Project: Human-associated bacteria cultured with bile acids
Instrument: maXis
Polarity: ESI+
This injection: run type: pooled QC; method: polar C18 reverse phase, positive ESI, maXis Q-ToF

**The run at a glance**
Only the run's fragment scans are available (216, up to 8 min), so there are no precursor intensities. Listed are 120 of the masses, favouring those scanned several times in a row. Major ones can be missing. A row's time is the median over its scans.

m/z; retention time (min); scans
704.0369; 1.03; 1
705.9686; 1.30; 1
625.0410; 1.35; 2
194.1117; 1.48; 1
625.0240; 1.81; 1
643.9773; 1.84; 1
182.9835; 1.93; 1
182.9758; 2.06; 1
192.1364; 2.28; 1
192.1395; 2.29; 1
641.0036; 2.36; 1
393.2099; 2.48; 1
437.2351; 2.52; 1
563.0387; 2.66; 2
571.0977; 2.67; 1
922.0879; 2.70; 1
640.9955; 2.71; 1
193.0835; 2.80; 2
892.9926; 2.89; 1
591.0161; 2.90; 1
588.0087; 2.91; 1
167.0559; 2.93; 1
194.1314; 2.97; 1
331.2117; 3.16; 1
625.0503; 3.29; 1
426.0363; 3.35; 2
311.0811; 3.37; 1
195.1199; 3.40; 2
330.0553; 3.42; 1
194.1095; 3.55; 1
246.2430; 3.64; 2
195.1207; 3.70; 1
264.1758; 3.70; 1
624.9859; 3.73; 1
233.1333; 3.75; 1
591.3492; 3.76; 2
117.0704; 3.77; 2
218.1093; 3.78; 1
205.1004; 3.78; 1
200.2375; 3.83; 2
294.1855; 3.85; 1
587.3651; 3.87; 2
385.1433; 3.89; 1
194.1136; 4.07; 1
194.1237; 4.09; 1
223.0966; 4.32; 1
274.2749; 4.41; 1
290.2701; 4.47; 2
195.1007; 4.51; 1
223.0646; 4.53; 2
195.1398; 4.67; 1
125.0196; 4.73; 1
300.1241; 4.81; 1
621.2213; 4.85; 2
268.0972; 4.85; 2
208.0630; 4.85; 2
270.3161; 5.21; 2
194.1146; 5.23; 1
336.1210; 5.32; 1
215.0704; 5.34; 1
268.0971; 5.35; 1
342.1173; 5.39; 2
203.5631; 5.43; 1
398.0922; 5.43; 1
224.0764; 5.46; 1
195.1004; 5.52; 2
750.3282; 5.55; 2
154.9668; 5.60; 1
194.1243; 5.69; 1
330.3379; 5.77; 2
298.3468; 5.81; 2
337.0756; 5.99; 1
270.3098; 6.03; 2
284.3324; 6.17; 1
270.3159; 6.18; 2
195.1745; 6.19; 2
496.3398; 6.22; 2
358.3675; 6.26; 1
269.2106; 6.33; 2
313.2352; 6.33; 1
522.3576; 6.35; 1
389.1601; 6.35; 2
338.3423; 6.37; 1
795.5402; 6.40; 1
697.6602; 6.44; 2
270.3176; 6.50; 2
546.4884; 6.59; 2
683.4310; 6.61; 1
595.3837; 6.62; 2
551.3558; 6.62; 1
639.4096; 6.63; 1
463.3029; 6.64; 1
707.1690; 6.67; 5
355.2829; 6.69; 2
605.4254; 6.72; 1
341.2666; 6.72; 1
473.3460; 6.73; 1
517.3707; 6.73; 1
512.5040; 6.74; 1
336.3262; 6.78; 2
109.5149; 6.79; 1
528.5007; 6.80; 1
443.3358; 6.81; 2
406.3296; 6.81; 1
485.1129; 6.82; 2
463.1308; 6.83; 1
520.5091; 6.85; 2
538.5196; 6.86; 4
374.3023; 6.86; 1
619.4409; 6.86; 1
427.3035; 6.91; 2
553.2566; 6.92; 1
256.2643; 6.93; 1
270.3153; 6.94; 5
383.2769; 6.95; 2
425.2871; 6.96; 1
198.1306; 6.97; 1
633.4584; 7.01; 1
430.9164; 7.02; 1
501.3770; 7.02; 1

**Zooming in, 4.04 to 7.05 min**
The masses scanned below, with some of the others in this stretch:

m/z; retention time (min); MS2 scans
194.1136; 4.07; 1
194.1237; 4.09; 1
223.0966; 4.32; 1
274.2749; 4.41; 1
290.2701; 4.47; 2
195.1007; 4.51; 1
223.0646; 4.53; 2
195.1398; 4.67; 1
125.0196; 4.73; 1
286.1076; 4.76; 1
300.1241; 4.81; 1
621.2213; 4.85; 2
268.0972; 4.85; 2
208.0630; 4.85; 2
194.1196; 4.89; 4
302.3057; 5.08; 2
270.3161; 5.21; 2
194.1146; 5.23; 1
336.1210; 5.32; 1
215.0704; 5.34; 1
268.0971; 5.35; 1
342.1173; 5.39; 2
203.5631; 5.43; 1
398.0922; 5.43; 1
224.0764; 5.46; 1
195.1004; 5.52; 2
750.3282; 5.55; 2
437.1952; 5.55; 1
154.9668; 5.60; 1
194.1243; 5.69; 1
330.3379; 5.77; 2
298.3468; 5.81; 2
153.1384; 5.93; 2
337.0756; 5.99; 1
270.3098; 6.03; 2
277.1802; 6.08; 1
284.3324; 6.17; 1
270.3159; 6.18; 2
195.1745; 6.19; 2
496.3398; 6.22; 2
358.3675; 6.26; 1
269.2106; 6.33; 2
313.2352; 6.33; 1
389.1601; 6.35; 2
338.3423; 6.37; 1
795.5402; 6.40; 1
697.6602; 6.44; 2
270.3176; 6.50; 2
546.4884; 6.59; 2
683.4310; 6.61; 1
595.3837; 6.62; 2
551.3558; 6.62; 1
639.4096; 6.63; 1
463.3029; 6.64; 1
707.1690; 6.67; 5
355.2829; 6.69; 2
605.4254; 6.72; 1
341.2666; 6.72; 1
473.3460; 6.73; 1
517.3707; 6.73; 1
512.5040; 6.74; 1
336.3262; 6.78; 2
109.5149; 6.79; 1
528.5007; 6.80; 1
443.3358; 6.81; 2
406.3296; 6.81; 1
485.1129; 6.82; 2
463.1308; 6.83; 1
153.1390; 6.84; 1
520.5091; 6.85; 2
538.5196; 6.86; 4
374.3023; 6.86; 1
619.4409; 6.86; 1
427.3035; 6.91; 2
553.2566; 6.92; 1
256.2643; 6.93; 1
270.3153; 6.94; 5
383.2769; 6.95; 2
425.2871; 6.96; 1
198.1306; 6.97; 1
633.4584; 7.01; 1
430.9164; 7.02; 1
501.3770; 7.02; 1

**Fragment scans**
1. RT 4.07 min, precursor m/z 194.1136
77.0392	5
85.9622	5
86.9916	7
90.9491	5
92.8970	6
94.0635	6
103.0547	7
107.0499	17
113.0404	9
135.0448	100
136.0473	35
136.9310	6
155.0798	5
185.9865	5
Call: No annotation.

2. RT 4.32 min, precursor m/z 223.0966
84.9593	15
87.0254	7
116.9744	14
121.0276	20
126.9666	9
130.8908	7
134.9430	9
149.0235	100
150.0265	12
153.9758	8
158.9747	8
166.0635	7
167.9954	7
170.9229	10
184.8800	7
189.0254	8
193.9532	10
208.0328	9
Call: Likely formula C12H14O4 ([M+H]+, ion C12H15O4+). Estimated probability 0.89.
Peak assignments:
  121.0276 C7H5O2+ loss of C5H10O2
  149.0235 C8H5O3+ loss of C4H10O
Ranked candidates for C12H14O4 [M+H]+:
  Diethyl phthalate, CCOC(=O)c1ccccc1C(=O)OCC 29%
  Monobutyl phthalate, CCCCOC(=O)c1ccccc1C(=O)O 8%
  not listed 63%

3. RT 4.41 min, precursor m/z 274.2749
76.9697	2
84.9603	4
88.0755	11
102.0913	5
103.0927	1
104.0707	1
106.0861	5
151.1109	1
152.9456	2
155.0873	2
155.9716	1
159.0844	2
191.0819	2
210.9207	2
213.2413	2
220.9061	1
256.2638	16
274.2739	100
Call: Likely formula C16H35NO2 ([M+H]+, ion C16H36NO2+). Estimated probability 0.88.
Peak assignments:
  88.0755 C4H10NO+ loss of C12H26O
  102.0913 C5H12NO+ loss of C11H24O
  104.0707 C4H10NO2+ loss of C12H26
  106.0861 C4H12NO2+ loss of C12H24
  256.2638 C16H34NO+ loss of H2O
  274.2739 C16H36NO2+ (precursor)
Ranked candidates:
  Lauryldiethanolamine, CCCCCCCCCCCCN(CCO)CCO as [M+H]+ 35%
  Palmitic acid, CCCCCCCCCCCCCCCC(=O)O as [M+NH4]+ 30%
  not listed 35%

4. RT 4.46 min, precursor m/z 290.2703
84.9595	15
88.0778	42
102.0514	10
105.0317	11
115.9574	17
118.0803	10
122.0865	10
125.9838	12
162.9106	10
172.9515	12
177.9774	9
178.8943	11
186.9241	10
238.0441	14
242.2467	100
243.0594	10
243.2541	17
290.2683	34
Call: The ion is C16H36NO3+. This scan alone may not settle the call. Much of the strong signal is not assigned to this ion.

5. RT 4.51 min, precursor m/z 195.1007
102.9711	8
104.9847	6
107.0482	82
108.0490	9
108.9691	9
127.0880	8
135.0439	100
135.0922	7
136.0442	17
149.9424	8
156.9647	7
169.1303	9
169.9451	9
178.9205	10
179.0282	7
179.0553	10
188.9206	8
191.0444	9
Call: Likely formula C11H14O3 ([M+H]+, ion C11H15O3+). This scan alone may not settle the call. Estimated probability 0.85.
Peak assignments:
  107.0482 C7H7O+ loss of C4H8O2
  135.0439 C8H7O2+ loss of C3H8O

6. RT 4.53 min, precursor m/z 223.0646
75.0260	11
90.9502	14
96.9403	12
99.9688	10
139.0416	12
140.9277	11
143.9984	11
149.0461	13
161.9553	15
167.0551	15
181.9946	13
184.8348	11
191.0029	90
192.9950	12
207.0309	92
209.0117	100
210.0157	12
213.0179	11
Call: Tentative composition C9H19S3+. This scan alone may not settle the call. Much of the strong signal is not assigned to this ion.

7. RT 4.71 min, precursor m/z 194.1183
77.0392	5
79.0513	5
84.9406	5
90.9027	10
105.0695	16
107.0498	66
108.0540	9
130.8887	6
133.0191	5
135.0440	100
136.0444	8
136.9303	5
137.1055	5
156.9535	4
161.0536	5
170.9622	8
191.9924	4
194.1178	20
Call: The ion is C11H16NO2+. This scan alone may not settle the call. Estimated probability 0.98.
Peak assignments:
  77.0392 C6H5+ loss of C5H11NO2
  105.0695 C8H9+ loss of C3H7NO2
  107.0498 C7H7O+ loss of C4H9NO
  135.0440 C8H7O2+ loss of C3H9N
  194.1178 C11H16NO2+ (precursor)
Ranked candidates for C11H16NO2 [M]+:
  (4-carboxyphenyl)methyl-trimethylazanium, C[N+](C)(C)Cc1ccc(C(=O)O)cc1 24%
  not listed 76%

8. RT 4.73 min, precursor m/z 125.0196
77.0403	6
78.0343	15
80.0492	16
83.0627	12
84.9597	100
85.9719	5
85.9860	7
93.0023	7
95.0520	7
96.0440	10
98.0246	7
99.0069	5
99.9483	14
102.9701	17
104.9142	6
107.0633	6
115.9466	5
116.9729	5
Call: Unassigned.

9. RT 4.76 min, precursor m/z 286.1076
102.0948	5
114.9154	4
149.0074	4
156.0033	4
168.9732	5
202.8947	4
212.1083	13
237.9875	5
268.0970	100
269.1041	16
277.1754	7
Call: Likely formula C16H15NO4 ([M+H]+, ion C16H16NO4+). This scan alone may not settle the call. Estimated probability 0.80.
Peak assignments:
  268.0970 C16H14NO3+ loss of H2O
  269.1041 C16H15NO3+•
Ranked candidates for C16H15NO4 [M+H]+:
  Coumarin 343, O=C(O)c1cc2cc3c4c(c2oc1=O)CCCN4CCC3 34%
  not listed 66%

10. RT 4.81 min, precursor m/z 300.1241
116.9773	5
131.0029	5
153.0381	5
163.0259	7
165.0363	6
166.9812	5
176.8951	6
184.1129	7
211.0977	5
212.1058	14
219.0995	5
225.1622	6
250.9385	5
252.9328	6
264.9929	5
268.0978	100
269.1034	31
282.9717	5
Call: Ranked ion formulas (unconfirmed): C17H18NO4+ 0.68. The first would be C17H17NO4 as [M+H]+. Assuming C17H18NO4+: fragment formulas: 268.0978 C16H14NO3+, 212.1058 C14H14NO+, 211.0977 C11H15O4+, 184.1129 C13H14N+. Precursor loses CH4O to 268.0978.

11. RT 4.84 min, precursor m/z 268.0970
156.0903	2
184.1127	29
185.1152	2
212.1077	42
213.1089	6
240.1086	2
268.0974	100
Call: The ion is C16H14NO3+. Estimated probability 0.91. Likely class: Coumarins and derivatives. This scan alone may not settle the call.
Peak assignments:
  184.1127 C13H14N+ loss of C3O3
  212.1077 C14H14NO+ loss of C2O2
  268.0974 C16H14NO3+ (precursor)

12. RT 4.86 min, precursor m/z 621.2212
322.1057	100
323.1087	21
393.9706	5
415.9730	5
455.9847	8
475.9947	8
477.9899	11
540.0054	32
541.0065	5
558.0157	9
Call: Tentative composition C34H34N2NaO8+. Another ion of the same compound would help confirm this. Estimated probability 0.65.

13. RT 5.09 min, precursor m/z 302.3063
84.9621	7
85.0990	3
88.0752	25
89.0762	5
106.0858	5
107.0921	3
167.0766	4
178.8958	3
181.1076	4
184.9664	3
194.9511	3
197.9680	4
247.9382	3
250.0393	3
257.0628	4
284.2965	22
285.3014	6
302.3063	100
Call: Tentative composition C18H40NO2+.

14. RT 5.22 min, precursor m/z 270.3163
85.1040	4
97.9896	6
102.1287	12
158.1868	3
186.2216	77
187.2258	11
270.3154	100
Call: The ion is C18H40N+. Estimated probability 0.91. Likely class: Organonitrogen compounds. This scan alone may not settle the call.
Peak assignments:
  102.1287 C6H16N+ loss of C12H24
  186.2216 C12H28N+ loss of C6H12
  270.3154 C18H40N+ (precursor)

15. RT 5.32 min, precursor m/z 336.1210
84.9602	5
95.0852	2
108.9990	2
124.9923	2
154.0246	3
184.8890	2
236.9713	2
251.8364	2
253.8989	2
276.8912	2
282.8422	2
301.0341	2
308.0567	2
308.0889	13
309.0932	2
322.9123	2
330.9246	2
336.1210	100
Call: [M+Na]+ of C18H19NO4; best candidate, uncertain: Coumarin 314, CCOC(=O)c1cc2cc3c4c(c2oc1=O)CCCN4CCC3.

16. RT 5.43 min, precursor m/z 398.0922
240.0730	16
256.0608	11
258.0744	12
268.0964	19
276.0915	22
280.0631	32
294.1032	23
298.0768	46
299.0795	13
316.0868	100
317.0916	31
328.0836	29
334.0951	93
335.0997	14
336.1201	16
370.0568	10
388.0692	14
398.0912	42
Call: Not annotated.

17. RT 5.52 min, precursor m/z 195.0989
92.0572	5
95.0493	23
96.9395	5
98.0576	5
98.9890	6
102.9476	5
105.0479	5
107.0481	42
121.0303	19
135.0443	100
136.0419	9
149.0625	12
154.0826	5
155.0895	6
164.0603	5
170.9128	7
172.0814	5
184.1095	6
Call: Tentative composition C9H16NaO3+. This scan alone may not settle the call. Much of the strong signal is not assigned to this ion.

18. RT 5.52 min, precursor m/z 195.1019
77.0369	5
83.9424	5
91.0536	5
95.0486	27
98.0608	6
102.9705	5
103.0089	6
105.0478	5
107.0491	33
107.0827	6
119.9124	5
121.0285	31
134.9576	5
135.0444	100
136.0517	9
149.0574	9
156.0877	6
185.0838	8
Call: Likely formula C11H14O3 ([M+H]+, ion C11H15O3+). This scan alone may not settle the call. Estimated probability 0.75.
Peak assignments:
  91.0536 C7H7+ loss of C4H8O3
  95.0486 C6H7O+ loss of C5H8O2
  107.0491 C7H7O+ loss of C4H8O2
  121.0285 C7H5O2+ loss of C4H10O
  135.0444 C8H7O2+ loss of C3H8O

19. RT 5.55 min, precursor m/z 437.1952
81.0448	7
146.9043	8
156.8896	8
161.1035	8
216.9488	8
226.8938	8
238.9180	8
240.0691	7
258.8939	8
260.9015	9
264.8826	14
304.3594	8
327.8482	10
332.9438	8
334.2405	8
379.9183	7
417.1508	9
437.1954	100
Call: Tentative composition C24H30NaO6+. This scan alone may not settle the call.

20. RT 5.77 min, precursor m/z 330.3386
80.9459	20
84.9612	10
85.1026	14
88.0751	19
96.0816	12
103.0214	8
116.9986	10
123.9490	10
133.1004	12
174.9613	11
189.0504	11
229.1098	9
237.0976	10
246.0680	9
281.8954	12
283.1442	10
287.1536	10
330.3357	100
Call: Tentative composition C20H44NO2+. This scan alone may not settle the call.

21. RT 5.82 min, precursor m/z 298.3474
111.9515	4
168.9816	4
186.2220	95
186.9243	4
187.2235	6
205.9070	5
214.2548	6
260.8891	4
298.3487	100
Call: The ion is C20H44N+. This scan alone may not settle the call. Estimated probability 0.96.
Peak assignments:
  186.2220 C12H28N+ loss of C8H16
  298.3487 C20H44N+ (precursor)

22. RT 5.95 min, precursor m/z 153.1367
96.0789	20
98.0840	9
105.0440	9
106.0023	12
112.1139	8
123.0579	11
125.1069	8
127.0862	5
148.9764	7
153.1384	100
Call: By mass alone: 125.1069 C7H13N2+.

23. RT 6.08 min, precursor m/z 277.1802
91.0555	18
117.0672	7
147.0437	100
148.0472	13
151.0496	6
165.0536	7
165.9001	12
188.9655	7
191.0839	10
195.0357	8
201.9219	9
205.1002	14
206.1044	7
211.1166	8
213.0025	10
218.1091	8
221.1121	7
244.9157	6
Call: Tentative composition C17H25O3+. Estimated probability 0.79.
Peak assignments:
  147.0437 C9H7O2+ loss of C8H18O
  165.0536 C9H9O3+ loss of C8H16

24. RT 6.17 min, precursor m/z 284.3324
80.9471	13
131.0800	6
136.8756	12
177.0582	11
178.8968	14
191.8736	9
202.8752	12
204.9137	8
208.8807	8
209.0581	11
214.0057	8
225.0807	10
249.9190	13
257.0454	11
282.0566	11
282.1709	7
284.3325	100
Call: Tentative composition C19H42N+. This scan alone may not settle the call.

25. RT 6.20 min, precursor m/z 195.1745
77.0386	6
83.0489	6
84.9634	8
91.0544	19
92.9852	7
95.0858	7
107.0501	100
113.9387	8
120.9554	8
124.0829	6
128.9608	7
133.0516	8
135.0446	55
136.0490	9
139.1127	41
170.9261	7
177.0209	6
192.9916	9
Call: Tentative composition C13H23O+.

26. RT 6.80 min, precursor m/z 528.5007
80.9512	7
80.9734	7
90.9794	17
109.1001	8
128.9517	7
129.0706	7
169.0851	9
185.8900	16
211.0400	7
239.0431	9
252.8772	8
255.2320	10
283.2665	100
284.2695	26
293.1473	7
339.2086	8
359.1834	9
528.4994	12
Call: The ion is C32H66NO4+. This scan alone may not settle the call. Much of the strong signal is not assigned to this ion.

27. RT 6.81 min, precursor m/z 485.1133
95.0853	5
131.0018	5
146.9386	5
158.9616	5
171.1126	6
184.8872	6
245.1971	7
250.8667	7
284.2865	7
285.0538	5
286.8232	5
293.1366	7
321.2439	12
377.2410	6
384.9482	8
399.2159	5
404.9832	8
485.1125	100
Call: Tentative composition C23H21F3N2NaO3S+. Another ion of the same compound would help confirm this.

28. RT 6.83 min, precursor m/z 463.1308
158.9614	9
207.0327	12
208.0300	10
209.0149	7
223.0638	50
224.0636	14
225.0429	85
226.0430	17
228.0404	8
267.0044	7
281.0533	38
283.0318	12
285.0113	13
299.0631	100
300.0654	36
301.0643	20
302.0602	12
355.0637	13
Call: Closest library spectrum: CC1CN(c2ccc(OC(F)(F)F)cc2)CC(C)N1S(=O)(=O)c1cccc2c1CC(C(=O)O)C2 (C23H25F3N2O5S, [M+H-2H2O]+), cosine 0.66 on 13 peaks; too weak to name it.

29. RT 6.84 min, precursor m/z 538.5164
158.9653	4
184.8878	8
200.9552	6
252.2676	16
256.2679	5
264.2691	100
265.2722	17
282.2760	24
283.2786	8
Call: Probably Cer 34:1;O2, C34H67NO3, as [M+H]+. This scan alone may not settle the call. Estimated probability 0.77.
Peak assignments:
  252.2676 C17H34N+
  264.2691 C18H34N+

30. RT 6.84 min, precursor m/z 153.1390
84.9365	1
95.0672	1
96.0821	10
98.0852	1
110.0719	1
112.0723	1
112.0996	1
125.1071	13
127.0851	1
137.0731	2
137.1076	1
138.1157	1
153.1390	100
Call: The ion is C9H17N2+. This scan alone may not settle the call.

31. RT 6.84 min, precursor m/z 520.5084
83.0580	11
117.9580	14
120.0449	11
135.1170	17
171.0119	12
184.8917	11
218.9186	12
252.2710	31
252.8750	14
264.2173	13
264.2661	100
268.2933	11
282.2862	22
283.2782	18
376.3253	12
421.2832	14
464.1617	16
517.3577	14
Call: Tentative composition C34H66NO2+. Much of the strong signal is not assigned to this ion.

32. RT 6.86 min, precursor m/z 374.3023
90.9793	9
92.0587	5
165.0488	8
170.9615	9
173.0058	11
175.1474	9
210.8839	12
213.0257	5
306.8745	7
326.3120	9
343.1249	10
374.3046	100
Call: The ion is C22H41NNaO2+. Another ion of the same compound would help confirm this.

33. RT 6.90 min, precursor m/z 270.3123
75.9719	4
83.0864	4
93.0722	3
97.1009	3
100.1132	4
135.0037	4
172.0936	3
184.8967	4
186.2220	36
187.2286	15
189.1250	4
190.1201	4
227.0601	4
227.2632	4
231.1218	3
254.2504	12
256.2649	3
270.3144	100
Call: No confident match or formula.

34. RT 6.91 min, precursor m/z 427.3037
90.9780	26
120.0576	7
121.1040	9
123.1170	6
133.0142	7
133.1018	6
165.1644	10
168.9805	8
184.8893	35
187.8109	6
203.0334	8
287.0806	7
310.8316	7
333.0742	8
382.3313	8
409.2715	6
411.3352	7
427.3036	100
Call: By mass alone: 165.1644 C12H21+, 133.1018 C10H13+, 123.1170 C9H15+.

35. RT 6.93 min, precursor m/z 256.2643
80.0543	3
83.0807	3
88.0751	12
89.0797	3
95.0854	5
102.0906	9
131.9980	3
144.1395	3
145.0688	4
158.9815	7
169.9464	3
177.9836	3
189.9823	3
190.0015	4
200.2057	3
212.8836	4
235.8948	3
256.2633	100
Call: Tentative composition C16H34NO+.

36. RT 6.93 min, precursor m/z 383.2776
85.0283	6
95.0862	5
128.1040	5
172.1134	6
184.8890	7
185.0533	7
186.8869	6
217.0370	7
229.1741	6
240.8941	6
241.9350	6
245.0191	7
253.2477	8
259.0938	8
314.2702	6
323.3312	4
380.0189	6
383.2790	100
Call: Tentative composition C22H39O5+. This scan alone may not settle the call.

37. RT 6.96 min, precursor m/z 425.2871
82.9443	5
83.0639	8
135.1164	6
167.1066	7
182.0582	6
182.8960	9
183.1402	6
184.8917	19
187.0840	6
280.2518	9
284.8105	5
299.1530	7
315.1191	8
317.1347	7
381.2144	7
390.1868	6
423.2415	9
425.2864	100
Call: Tentative composition C22H42NaO6+. This scan alone may not settle the call.

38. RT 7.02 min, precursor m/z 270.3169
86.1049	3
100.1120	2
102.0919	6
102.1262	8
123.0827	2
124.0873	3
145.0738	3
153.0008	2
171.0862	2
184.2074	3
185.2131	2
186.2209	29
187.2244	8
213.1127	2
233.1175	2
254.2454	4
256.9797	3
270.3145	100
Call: The ion is C18H40N+. This scan alone may not settle the call.

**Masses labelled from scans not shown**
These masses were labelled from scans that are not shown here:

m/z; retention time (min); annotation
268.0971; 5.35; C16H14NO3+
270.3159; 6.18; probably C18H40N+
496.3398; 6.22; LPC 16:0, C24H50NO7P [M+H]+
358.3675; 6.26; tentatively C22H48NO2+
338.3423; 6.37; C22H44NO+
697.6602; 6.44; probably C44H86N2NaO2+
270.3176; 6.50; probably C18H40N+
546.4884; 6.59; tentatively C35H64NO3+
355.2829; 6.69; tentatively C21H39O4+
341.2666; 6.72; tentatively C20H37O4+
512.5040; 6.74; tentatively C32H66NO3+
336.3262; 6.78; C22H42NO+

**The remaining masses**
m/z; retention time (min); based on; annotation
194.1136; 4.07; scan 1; not assigned
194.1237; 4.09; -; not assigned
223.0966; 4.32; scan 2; probably C12H14O4 [M+H]+
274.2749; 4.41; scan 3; probably C16H35NO2 [M+H]+
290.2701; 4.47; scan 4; probably C16H36NO3+ (the spectrum may be mixed)
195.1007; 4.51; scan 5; probably C11H14O3 [M+H]+
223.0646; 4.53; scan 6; tentatively C9H19S3+ (the spectrum may be mixed)
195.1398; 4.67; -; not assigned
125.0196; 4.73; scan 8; not assigned
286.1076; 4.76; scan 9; probably C16H15NO4 [M+H]+
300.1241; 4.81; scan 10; not assigned
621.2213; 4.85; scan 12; tentatively C34H34N2NaO8+
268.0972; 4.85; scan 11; probably C16H14NO3+
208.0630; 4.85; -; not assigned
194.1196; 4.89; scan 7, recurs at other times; probably C11H16NO2+ (perhaps background, or a peak's tail)
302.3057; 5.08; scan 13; tentatively C18H40NO2+
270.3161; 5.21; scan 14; probably C18H40N+
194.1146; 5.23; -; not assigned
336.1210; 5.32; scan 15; tentatively Coumarin 314, C18H19NO4 [M+Na]+, usually a lab contaminant
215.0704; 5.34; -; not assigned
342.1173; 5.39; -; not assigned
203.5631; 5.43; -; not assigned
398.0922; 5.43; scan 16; not assigned
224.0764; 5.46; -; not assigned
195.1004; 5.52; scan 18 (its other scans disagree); probably C11H14O3 [M+H]+
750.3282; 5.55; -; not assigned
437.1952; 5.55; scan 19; tentatively C24H30NaO6+
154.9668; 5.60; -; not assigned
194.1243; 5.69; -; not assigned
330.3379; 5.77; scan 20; tentatively C20H44NO2+
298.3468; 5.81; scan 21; probably C20H44N+
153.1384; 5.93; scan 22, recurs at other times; not assigned (perhaps background, or a peak's tail)
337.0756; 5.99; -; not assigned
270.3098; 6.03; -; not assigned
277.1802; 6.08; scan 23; tentatively C17H25O3+
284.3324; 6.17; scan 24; tentatively C19H42N+
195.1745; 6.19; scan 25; tentatively C13H23O+
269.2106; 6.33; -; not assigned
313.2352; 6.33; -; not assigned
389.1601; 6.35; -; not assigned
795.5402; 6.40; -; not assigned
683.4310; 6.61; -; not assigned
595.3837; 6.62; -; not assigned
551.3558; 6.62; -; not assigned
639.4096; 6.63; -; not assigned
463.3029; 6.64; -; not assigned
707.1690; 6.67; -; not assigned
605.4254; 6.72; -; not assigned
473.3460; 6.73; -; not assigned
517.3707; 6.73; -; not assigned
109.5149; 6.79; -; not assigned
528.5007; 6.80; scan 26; probably C32H66NO4+ (the spectrum may be mixed)
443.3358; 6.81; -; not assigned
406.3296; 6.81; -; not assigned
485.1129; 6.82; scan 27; tentatively C23H21F3N2NaO3S+
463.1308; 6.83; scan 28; not assigned
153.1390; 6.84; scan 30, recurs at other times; probably C9H17N2+ (perhaps background, or a peak's tail)
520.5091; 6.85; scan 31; tentatively C34H66NO2+ (the spectrum may be mixed)
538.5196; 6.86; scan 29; likely Cer 34:1;O2, C34H67NO3 [M+H]+
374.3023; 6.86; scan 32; probably C22H41NNaO2+
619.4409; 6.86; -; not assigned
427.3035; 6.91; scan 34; not assigned
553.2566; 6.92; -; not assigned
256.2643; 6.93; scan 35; tentatively C16H34NO+
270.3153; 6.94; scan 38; probably C18H40N+
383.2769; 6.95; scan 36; tentatively C22H39O5+
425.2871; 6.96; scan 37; tentatively C22H42NaO6+
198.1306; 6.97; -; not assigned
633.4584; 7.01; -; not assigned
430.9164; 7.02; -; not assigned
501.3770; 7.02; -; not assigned